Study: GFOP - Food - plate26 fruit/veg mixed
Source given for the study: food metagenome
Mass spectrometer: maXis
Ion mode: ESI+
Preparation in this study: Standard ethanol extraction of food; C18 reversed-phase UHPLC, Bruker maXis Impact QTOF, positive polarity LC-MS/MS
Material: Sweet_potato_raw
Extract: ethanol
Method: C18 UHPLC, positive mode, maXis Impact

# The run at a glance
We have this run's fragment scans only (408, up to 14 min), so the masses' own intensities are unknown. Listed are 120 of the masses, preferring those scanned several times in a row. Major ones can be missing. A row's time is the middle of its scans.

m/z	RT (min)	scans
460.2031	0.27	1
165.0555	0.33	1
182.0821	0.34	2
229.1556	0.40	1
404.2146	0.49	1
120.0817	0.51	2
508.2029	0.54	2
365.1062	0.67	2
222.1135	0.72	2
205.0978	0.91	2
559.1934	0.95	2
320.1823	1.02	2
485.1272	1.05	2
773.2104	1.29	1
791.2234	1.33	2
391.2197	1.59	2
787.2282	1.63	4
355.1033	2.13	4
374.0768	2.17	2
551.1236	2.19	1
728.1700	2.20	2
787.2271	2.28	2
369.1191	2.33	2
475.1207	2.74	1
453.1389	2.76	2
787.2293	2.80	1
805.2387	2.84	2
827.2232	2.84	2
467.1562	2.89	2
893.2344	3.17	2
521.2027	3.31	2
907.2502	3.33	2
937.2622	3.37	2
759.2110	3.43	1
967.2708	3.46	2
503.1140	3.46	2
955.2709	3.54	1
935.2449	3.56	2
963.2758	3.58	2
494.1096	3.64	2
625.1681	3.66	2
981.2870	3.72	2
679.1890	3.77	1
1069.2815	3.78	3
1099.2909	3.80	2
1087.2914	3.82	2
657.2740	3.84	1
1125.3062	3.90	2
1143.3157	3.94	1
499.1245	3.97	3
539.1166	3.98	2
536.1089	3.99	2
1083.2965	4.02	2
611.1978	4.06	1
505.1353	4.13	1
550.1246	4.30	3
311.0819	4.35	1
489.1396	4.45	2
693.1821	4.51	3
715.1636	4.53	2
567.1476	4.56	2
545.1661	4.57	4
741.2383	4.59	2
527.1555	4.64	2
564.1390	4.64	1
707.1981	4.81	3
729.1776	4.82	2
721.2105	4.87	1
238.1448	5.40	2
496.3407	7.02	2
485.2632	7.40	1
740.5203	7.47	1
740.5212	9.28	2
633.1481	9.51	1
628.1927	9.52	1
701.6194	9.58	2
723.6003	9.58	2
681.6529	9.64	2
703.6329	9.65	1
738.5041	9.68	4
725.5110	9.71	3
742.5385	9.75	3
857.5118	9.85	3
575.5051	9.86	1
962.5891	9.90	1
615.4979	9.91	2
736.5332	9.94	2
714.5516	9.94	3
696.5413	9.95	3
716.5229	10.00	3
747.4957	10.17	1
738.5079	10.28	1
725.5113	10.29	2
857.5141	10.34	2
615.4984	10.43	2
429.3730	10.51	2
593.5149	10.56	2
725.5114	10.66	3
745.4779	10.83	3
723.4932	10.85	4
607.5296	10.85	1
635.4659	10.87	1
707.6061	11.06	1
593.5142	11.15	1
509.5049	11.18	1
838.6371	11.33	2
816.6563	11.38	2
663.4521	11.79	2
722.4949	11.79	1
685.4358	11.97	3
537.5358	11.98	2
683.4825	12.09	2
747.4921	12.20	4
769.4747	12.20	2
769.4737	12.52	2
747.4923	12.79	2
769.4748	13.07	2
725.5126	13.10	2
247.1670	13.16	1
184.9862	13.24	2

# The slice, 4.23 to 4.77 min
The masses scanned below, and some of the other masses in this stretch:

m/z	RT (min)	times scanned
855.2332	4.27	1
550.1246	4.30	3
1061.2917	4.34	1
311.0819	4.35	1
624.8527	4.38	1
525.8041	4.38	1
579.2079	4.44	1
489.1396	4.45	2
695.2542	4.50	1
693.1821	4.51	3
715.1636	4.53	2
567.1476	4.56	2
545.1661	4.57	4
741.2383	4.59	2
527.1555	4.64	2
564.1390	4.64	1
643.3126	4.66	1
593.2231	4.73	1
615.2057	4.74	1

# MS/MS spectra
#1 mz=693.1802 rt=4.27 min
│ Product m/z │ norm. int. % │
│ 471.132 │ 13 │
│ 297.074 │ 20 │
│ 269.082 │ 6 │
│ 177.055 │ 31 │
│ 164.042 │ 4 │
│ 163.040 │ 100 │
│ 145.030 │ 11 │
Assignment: [M+H]+ of C35H32O15; a weak lead is COc1cc(C=CC(=O)OC2C(OC(=O)C=Cc3ccc(O)c(O)c3)CC(O)(C(=O)O)CC2OC(=O)C=Cc2ccc(O)c(O)c2)ccc1O or something close to it. Likely class: Organooxygen compounds.
Possible structures for C35H32O15 [M+H]+ (probability): COc1cc(C=CC(=O)OC2C(OC(=O)C=Cc3ccc(O)c(O)c3)CC(O)(C(=O)O)CC2OC(=O)C=Cc2ccc(O)c(O)c2)ccc1O, p=0.36 | COc1cc(C=CC(=O)OC2CC(O)(C(=O)O)CC(OC(=O)C=Cc3ccc(O)c(O)c3)C2OC(=O)C=Cc2ccc(O)c(O)c2)ccc1O (in silico), p=0.09 | not listed, p=0.55
Annotated peaks: 145.030 = C9H5O2+ | 163.040 = C9H7O3+ | 177.055 = C10H9O3+ | 269.082 = C16H13O4+

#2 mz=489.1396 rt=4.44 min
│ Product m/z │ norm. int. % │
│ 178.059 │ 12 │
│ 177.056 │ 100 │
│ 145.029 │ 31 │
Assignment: Composition C24H25O11+; not identified further.
Annotated peaks: 145.029 = C9H5O2+ | 177.056 = C10H9O3+

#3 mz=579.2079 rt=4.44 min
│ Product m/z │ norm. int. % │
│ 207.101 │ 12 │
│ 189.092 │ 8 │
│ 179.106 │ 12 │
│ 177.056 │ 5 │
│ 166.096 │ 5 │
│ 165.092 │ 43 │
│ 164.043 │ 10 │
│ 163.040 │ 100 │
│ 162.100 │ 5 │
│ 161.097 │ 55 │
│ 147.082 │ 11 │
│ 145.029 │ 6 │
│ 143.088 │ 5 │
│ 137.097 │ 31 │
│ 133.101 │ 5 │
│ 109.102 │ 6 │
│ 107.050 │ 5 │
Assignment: Best ion formula, uncertain: C28H35O13+.
Annotated peaks: 107.050 = C7H7O+ | 109.102 = C8H13+ | 133.101 = C10H13+ | 137.097 = C9H13O+ | 143.088 = C11H11+ | 145.029 = C9H5O2+ | 147.082 = C10H11O+ | 161.097 = C11H13O+ | 163.040 = C9H7O3+ | 165.092 = C10H13O2+ | 177.056 = C10H9O3+ | 179.106 = C11H15O2+ | 189.092 = C12H13O2+ | 207.101 = C12H15O3+

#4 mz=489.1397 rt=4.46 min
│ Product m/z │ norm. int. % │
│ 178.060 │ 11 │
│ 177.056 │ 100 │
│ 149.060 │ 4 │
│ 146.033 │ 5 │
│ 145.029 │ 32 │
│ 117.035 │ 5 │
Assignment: Composition C24H25O11+; not identified further.
Annotated peaks: 117.035 = C8H5O+ | 145.029 = C9H5O2+ | 149.060 = C9H9O2+ | 177.056 = C10H9O3+

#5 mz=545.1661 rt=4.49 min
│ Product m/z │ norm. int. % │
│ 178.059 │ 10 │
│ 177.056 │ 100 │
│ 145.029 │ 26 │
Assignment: Level 2: 4,5-Diferuloylquinic acid | C27H28O12 | [M+H]+ | O(C(=O)C=Cc1ccc(O)c(OC)c1)C1CC(O)(C(=O)O)CC(O)C1OC(=O)C=Cc1ccc(O)c(OC)c1 Isomers are not excluded.
Annotated peaks: 145.029 = C9H5O2+ | 177.056 = C10H9O3+ feruloyl acylium

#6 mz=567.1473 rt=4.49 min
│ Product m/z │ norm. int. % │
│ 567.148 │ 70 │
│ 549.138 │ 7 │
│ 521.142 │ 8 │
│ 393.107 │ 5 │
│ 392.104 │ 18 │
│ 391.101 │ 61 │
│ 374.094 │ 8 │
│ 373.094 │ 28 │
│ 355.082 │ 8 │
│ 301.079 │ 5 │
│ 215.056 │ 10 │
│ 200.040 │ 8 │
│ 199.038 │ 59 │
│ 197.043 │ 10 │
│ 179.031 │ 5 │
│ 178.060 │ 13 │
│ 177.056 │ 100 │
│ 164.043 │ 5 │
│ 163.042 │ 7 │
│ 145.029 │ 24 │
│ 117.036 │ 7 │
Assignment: Elutes with scan 5, and the two masses fit one molecule, C27H28O12, as [M+H]+ there and [M+Na]+ here. From this scan alone: [M+Na]+ of C27H28O12; a weak lead is 3,5-Diferuloylquinic acid, COc1cc(C=CC(=O)OC2CC(O)(C(=O)O)CC(OC(=O)C=Cc3ccc(O)c(OC)c3)C2O)ccc1O or something close to it. Likely class: Organooxygen compounds.
Annotated peaks: 163.042 = C9H7O3+ | 177.056 = C10H9O3+ | 179.031 = C7H8NaO4+ | 197.043 = C7H10NaO5+ | 301.079 = C9H17O11+ | 521.142 = C26H26NaO10+ (loss of CH2O2) | 549.138 = C27H26NaO11+ (loss of H2O) | 567.148 = C27H28NaO12+ (precursor)

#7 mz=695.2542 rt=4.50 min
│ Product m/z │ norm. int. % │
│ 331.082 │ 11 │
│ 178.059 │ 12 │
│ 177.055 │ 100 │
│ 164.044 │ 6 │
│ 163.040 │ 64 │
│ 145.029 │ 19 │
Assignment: Tentative formulas, best first: C28H43N2O18+, score 0.12.

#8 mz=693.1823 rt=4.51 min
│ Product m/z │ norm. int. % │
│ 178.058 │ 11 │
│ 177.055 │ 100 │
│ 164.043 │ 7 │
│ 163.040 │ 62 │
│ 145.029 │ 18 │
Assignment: [M+H]+ of C35H32O15; a weak lead is COc1cc(C=CC(=O)OC2C(OC(=O)C=Cc3ccc(O)c(O)c3)CC(O)(C(=O)O)CC2OC(=O)C=Cc2ccc(O)c(O)c2)ccc1O or something close to it. Likely class: Organooxygen compounds.
Possible structures for C35H32O15 [M+H]+ (probability): COc1cc(C=CC(=O)OC2C(OC(=O)C=Cc3ccc(O)c(O)c3)CC(O)(C(=O)O)CC2OC(=O)C=Cc2ccc(O)c(O)c2)ccc1O, p=0.36 | COc1cc(C=CC(=O)OC2CC(O)(C(=O)O)CC(OC(=O)C=Cc3ccc(O)c(O)c3)C2OC(=O)C=Cc2ccc(O)c(O)c2)ccc1O (in silico), p=0.09 | not listed, p=0.55
Annotated peaks: 145.029 = C9H5O2+ | 163.040 = C9H7O3+ | 177.055 = C10H9O3+

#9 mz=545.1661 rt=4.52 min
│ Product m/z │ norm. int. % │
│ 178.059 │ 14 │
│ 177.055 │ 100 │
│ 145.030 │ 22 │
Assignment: 4,5-Diferuloylquinic acid, C27H28O12, [M+H]+, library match (level 2). SMILES COc1cc(C=CC(=O)OC2CC(O)(C(=O)O)CC(O)C2OC(=O)C=Cc2ccc(O)c(OC)c2)ccc1O. Class: Organooxygen compounds.
Annotated peaks: 145.030 = C9H5O2+ | 177.055 = C10H9O3+ feruloyl acylium

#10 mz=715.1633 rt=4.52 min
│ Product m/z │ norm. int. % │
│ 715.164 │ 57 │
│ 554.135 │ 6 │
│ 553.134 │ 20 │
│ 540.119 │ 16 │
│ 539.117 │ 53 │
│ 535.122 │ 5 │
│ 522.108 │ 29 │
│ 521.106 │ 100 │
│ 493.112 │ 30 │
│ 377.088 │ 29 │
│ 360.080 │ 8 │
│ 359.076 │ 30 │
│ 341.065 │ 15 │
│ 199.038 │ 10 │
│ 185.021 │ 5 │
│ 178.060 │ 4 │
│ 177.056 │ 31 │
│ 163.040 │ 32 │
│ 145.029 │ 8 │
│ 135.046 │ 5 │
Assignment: This mass peaks at the same time as that of scan 1, and together they fit one molecule, C35H32O15, as [M+H]+ there and [M+Na]+ here. That would make the ion C35H32NaO15+.
Possible structures for C35H32O15 [M+Na]+ (probability): COc1cc(C=CC(=O)OC2C(OC(=O)C=Cc3ccc(O)c(O)c3)CC(O)(C(=O)O)CC2OC(=O)C=Cc2ccc(O)c(O)c2)ccc1O, p=0.10 | COc1cc(C=CC(=O)OC2(C(=O)O)CC(O)C(OC(=O)C=Cc3ccc(O)c(O)c3)C(OC(=O)C=Cc3ccc(O)c(O)c3)C2)ccc1O (in silico), p=0.08 | COc1cc(C=CC(=O)OC2CC(O)(C(=O)O)CC(OC(=O)C=Cc3ccc(O)c(O)c3)C2OC(=O)C=Cc2ccc(O)c(O)c2)ccc1O (in silico), p=0.04 | not listed, p=0.78
Annotated peaks: 135.046 = C8H7O2+ | 163.040 = C9H7O3+ | 177.056 = C10H9O3+ | 185.021 = C9H6NaO3+ | 715.164 = C35H32NaO15+ (precursor)

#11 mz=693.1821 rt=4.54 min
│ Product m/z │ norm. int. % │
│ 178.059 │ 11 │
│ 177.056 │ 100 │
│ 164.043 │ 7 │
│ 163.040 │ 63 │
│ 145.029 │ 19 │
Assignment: [M+H]+ of C35H32O15; a weak lead is COc1cc(C=CC(=O)OC2C(OC(=O)C=Cc3ccc(O)c(O)c3)CC(O)(C(=O)O)CC2OC(=O)C=Cc2ccc(O)c(O)c2)ccc1O or something close to it. Likely class: Organooxygen compounds.
Possible structures for C35H32O15 [M+H]+ (probability): COc1cc(C=CC(=O)OC2C(OC(=O)C=Cc3ccc(O)c(O)c3)CC(O)(C(=O)O)CC2OC(=O)C=Cc2ccc(O)c(O)c2)ccc1O, p=0.36 | COc1cc(C=CC(=O)OC2CC(O)(C(=O)O)CC(OC(=O)C=Cc3ccc(O)c(O)c3)C2OC(=O)C=Cc2ccc(O)c(O)c2)ccc1O (in silico), p=0.09 | not listed, p=0.55
Annotated peaks: 145.029 = C9H5O2+ | 163.040 = C9H7O3+ | 177.056 = C10H9O3+

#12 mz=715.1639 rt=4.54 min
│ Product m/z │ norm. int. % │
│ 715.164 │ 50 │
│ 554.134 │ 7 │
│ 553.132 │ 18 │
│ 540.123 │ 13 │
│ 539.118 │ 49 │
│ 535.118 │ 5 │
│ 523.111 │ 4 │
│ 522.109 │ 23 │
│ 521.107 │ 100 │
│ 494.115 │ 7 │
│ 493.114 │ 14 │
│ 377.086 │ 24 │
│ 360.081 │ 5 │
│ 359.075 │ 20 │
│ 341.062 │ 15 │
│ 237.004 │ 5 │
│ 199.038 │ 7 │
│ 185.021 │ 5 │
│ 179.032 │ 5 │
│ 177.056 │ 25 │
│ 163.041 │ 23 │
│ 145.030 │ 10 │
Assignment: This mass peaks at the same time as that of scan 1, and together they fit one molecule, C35H32O15, as [M+H]+ there and [M+Na]+ here. So this ion is probably C35H32NaO15+.
Possible structures for C35H32O15 [M+Na]+ (probability): COc1cc(C=CC(=O)OC2C(OC(=O)C=Cc3ccc(O)c(O)c3)CC(O)(C(=O)O)CC2OC(=O)C=Cc2ccc(O)c(O)c2)ccc1O, p=0.10 | COc1cc(C=CC(=O)OC2(C(=O)O)CC(O)C(OC(=O)C=Cc3ccc(O)c(O)c3)C(OC(=O)C=Cc3ccc(O)c(O)c3)C2)ccc1O (in silico), p=0.08 | COc1cc(C=CC(=O)OC2CC(O)(C(=O)O)CC(OC(=O)C=Cc3ccc(O)c(O)c3)C2OC(=O)C=Cc2ccc(O)c(O)c2)ccc1O (in silico), p=0.04 | not listed, p=0.78
Annotated peaks: 145.030 = C9H5O2+ | 163.041 = C9H7O3+ | 177.056 = C10H9O3+ | 179.032 = C7H8NaO4+ | 185.021 = C9H6NaO3+ | 199.038 = C10H8NaO3+ | 715.164 = C35H32NaO15+ (precursor)

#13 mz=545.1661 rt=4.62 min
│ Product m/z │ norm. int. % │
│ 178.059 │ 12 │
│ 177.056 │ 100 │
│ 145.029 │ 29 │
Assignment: [M+H]+ of 4,5-Diferuloylquinic acid (C27H28O12); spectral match. COc1cc(C=CC(=O)OC2CC(O)(C(=O)O)CC(O)C2OC(=O)C=Cc2ccc(O)c(OC)c2)ccc1O. (Organooxygen compounds).
Annotated peaks: 145.029 = C9H5O2+ | 177.056 = C10H9O3+ feruloyl acylium

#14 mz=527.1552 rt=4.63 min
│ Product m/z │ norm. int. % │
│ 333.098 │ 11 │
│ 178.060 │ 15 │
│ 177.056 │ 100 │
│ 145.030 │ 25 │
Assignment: [M+H-H2O]+ of C27H28O12; a weak lead is COc1ccc(C=CC(=O)OC2CC(O)(C(=O)O)CC(O)C2OC(=O)C=Cc2ccc(O)c(OC)c2)cc1O or something close to it.
Possible structures for C27H28O12 [M+H-H2O]+ (probability): COc1ccc(C=CC(=O)OC2CC(O)(C(=O)O)CC(O)C2OC(=O)C=Cc2ccc(O)c(OC)c2)cc1O, p=0.13 | 4,5-Diferuloylquinic acid, COc1cc(C=CC(=O)OC2CC(O)(C(=O)O)CC(O)C2OC(=O)C=Cc2ccc(O)c(OC)c2)ccc1O, p=0.08 | not listed, p=0.79
Annotated peaks: 145.030 = C9H5O2+ | 177.056 = C10H9O3+ | 333.098 = C17H17O7+

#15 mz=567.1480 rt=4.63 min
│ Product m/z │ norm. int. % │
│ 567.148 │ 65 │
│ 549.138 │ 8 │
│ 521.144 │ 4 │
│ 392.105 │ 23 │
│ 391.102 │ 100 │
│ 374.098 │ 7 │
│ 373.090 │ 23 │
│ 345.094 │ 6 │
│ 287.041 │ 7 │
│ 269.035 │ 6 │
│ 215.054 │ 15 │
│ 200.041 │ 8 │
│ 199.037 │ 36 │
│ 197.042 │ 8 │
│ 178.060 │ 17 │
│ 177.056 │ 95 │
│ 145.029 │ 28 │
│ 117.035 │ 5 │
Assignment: Appears at about the same time as scan 5, and the two masses fit one molecule, C27H28O12, as [M+H]+ there and [M+Na]+ here. From this scan alone: [M+Na]+ of C27H28O12; a weak lead is 3,5-Diferuloylquinic acid, COc1cc(C=CC(=O)OC2CC(O)(C(=O)O)CC(OC(=O)C=Cc3ccc(O)c(OC)c3)C2O)ccc1O or something close to it. Likely class: Organooxygen compounds.
Annotated peaks: 117.035 = C8H5O+ | 145.029 = C9H5O2+ | 177.056 = C10H9O3+ | 199.037 = C10H8NaO3+ | 215.054 = C7H12NaO6+ | 521.144 = C26H26NaO10+ (loss of CH2O2) | 549.138 = C27H26NaO11+ (loss of H2O) | 567.148 = C27H28NaO12+ (precursor)

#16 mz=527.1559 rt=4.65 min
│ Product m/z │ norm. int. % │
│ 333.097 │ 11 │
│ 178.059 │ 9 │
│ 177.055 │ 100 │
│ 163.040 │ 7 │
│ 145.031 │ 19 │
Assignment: [M+H-H2O]+ of C27H28O12; a weak lead is COc1ccc(C=CC(=O)OC2CC(O)(C(=O)O)CC(O)C2OC(=O)C=Cc2ccc(O)c(OC)c2)cc1O or something close to it.
Possible structures for C27H28O12 [M+H-H2O]+ (probability): COc1ccc(C=CC(=O)OC2CC(O)(C(=O)O)CC(O)C2OC(=O)C=Cc2ccc(O)c(OC)c2)cc1O, p=0.13 | 4,5-Diferuloylquinic acid, COc1cc(C=CC(=O)OC2CC(O)(C(=O)O)CC(O)C2OC(=O)C=Cc2ccc(O)c(OC)c2)ccc1O, p=0.08 | not listed, p=0.79
Annotated peaks: 145.031 = C9H5O2+ | 163.040 = C9H7O3+ | 177.055 = C10H9O3+

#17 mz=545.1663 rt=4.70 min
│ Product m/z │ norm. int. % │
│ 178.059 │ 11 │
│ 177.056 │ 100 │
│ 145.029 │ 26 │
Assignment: Putatively 4,5-Diferuloylquinic acid (C27H28O12, [M+H]+): COc1cc(C=CC(=O)OC2CC(O)(C(=O)O)CC(O)C2OC(=O)C=Cc2ccc(O)c(OC)c2)ccc1O Regioisomers cannot be ruled out by MS2. Belongs to Organooxygen compounds.
Annotated peaks: 145.029 = C9H5O2+ | 177.056 = C10H9O3+ feruloyl acylium

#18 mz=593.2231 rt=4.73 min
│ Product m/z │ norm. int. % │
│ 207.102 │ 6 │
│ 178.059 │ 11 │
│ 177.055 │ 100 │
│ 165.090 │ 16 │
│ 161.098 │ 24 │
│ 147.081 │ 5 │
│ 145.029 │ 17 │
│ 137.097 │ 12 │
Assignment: Best ion formula, uncertain: C29H37O13+.
Annotated peaks: 137.097 = C9H13O+ | 145.029 = C9H5O2+ | 147.081 = C10H11O+ | 161.098 = C11H13O+ | 165.090 = C10H13O2+ | 177.055 = C10H9O3+ | 207.102 = C12H15O3+

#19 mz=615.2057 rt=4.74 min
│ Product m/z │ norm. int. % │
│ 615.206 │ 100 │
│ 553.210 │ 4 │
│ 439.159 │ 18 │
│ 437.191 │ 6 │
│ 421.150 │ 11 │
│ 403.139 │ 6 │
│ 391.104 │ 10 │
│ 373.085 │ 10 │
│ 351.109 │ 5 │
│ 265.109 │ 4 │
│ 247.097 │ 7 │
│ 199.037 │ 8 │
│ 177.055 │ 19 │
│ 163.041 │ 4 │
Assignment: Best ion formula, uncertain: C29H36NaO13+.
Annotated peaks: 163.041 = C9H7O3+ | 199.037 = C10H8NaO3+ | 553.210 = C28H34NaO10+ (loss of CH2O3) | 615.206 = C29H36NaO13+ (precursor)

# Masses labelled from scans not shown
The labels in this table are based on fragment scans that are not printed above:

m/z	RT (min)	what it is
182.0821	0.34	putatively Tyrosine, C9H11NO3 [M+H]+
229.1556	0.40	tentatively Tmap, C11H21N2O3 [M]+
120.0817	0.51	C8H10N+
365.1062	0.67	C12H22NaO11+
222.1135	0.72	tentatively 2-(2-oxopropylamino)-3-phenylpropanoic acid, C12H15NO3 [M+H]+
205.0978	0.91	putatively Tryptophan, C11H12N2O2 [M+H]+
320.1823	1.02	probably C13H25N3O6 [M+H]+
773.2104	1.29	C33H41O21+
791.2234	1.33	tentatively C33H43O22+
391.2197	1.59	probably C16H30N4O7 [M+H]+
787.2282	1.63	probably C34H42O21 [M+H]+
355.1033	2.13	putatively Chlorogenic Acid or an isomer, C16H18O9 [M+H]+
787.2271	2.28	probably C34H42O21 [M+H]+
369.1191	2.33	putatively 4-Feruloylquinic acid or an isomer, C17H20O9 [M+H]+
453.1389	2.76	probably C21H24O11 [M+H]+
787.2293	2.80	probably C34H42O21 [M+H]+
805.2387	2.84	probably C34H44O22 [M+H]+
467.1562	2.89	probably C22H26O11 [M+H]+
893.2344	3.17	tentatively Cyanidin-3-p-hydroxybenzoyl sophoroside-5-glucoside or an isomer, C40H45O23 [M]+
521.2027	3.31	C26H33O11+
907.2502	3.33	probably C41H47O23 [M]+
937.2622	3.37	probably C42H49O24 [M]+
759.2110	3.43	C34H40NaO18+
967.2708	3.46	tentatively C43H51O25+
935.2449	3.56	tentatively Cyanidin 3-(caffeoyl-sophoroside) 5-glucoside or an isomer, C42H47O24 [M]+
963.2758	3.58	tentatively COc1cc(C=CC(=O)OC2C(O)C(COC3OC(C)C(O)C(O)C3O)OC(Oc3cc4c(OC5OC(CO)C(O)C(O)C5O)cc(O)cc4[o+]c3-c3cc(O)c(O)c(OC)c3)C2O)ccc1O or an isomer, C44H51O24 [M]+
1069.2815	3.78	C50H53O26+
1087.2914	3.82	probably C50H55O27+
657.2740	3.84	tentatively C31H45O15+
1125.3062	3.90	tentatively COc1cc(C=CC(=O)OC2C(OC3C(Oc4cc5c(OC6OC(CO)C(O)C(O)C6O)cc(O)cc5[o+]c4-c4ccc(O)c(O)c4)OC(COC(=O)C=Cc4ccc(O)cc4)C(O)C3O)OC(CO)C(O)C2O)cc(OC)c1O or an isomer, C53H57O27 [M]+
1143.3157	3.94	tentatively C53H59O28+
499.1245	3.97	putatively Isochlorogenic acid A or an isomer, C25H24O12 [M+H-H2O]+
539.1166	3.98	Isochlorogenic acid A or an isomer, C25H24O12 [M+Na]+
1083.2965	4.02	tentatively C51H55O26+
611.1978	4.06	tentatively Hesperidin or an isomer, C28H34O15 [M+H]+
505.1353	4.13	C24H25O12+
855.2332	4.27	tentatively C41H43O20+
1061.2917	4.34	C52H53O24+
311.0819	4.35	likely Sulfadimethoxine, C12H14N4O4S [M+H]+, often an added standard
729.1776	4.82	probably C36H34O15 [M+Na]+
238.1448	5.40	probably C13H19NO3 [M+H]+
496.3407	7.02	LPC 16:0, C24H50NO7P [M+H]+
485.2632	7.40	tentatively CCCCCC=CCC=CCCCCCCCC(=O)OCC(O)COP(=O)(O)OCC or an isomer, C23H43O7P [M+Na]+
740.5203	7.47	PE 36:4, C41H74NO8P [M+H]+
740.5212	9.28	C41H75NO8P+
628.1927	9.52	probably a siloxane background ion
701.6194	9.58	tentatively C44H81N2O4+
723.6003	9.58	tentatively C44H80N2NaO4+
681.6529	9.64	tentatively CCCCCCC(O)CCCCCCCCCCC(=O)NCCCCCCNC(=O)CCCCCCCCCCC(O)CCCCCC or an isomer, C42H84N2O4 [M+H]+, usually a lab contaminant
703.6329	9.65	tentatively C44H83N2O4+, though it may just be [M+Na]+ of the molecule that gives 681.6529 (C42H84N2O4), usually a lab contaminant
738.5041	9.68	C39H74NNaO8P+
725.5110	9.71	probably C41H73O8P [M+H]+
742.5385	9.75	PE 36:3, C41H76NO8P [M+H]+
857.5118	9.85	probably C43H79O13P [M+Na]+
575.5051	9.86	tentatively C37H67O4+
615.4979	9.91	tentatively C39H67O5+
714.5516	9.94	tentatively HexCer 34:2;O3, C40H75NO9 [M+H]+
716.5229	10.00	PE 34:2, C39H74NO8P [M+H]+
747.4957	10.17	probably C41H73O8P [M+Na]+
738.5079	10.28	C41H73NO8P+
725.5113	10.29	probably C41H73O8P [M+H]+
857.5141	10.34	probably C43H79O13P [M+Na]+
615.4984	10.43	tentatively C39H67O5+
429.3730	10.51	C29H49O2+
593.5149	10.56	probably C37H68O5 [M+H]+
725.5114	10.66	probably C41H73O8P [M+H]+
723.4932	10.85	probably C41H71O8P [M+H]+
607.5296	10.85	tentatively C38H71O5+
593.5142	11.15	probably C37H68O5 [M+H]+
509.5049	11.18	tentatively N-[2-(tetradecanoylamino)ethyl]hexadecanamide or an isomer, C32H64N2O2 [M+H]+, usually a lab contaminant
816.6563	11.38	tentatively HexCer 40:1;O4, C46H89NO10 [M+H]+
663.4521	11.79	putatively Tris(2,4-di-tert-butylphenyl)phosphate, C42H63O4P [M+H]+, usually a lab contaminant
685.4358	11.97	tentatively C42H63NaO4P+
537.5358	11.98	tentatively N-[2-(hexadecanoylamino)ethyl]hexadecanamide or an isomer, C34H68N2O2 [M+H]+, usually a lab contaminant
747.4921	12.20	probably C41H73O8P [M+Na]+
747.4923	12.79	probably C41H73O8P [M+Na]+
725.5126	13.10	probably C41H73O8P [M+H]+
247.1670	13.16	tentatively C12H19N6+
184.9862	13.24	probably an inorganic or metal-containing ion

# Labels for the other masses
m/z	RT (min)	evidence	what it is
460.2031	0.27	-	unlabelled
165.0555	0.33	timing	probably [M+H-NH3]+ of the molecule that gives 182.0821 (putatively Tyrosine)
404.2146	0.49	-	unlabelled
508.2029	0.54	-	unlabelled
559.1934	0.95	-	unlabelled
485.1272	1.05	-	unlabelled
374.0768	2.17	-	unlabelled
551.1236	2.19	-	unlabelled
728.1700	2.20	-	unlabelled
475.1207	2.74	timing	probably [M+Na]+ of the molecule that gives 453.1389 (C21H24O11)
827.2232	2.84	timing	probably [M+Na]+ of the molecule that gives 805.2387 (C34H44O22)
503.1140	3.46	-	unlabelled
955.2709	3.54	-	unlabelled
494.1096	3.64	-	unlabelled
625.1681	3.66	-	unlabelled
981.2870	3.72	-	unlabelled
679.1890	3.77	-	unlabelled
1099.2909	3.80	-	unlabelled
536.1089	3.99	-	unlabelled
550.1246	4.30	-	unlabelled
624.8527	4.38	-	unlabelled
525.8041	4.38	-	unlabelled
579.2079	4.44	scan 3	tentatively C28H35O13+
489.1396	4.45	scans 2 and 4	C24H25O11+
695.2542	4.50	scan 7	unlabelled
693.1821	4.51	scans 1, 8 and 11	tentatively COc1cc(C=CC(=O)OC2C(OC(=O)C=Cc3ccc(O)c(O)c3)CC(O)(C(=O)O)CC2OC(=O)C=Cc2ccc(O)c(O)c2)ccc1O or an isomer, C35H32O15 [M+H]+
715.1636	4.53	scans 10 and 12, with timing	probably [M+Na]+ of the molecule that gives 693.1821 (C35H32O15)
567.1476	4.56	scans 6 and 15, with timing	tentatively 3,5-Diferuloylquinic acid or an isomer, C27H28O12 [M+Na]+, though it may just be [M+Na]+ of the molecule that gives 545.1661 (putatively 4,5-Diferuloylquinic acid)
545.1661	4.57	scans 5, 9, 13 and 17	putatively 4,5-Diferuloylquinic acid, C27H28O12 [M+H]+
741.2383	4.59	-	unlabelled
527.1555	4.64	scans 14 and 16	tentatively COc1ccc(C=CC(=O)OC2CC(O)(C(=O)O)CC(O)C2OC(=O)C=Cc2ccc(O)c(OC)c2)cc1O or an isomer, C27H28O12 [M+H-H2O]+
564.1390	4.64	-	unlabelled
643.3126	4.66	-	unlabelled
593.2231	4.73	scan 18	tentatively C29H37O13+
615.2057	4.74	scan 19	tentatively C29H36NaO13+
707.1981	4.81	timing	probably [M+H]+ of the molecule that gives 729.1776 (C36H34O15)
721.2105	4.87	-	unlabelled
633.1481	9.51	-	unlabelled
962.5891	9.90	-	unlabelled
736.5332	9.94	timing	probably [M+Na]+ of the molecule that gives 714.5516 (tentatively HexCer 34:2;O3)
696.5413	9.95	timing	probably [M+H-H2O]+ of the molecule that gives 714.5516 (tentatively HexCer 34:2;O3)
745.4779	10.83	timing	probably [M+Na]+ of the molecule that gives 723.4932 (C41H71O8P)
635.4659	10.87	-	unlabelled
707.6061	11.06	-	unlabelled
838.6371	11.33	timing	probably [M+Na]+ of the molecule that gives 816.6563 (tentatively HexCer 40:1;O4)
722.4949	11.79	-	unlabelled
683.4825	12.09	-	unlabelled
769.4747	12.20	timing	probably [M+2Na-H]+ of the molecule that gives 747.4921 (C41H73O8P)
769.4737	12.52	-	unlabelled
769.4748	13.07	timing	probably [M+2Na-H]+ of the molecule that gives 725.5126 (C41H73O8P)

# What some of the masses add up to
- At 0.34 min, 2 masses probably come from one molecule, putatively Tyrosine (C9H11NO3): 182.0821 [M+H]+ and 165.0555 [M+H-NH3]+.
- At 2.76 min, 2 masses probably come from one molecule, C21H24O11: 453.1389 [M+H]+ and 475.1207 [M+Na]+.
- At 2.84 min, 2 masses probably come from one molecule, C34H44O22: 805.2387 [M+H]+ and 827.2232 [M+Na]+.
- At 4.51 min, 2 masses probably come from one molecule, tentatively COc1cc(C=CC(=O)OC2C(OC(=O)C=Cc3ccc(O)c(O)c3)CC(O)(C(=O)O)CC2OC(=O)C=Cc2ccc(O)c(O)c2)ccc1O or an isomer (C35H32O15): 693.1821 [M+H]+ and 715.1636 [M+Na]+.
- At 4.82 min, 2 masses probably come from one molecule, C36H34O15: 729.1776 [M+Na]+ and 707.1981 [M+H]+.
- At 9.94 min, 3 masses probably come from one molecule, tentatively HexCer 34:2;O3 (C40H75NO9): 714.5516 [M+H]+, 736.5332 [M+Na]+ and 696.5413 [M+H-H2O]+.
- At 10.85 min, 2 masses probably come from one molecule, C41H71O8P: 723.4932 [M+H]+ and 745.4779 [M+Na]+.
- At 11.38 min, 2 masses probably come from one molecule, tentatively HexCer 40:1;O4 (C46H89NO10): 816.6563 [M+H]+ and 838.6371 [M+Na]+.
- At 12.20 min, 2 masses probably come from one molecule, C41H73O8P: 747.4921 [M+Na]+ and 769.4747 [M+2Na-H]+.
- At 13.10 min, 2 masses probably come from one molecule, C41H73O8P: 725.5126 [M+H]+ and 769.4748 [M+2Na-H]+.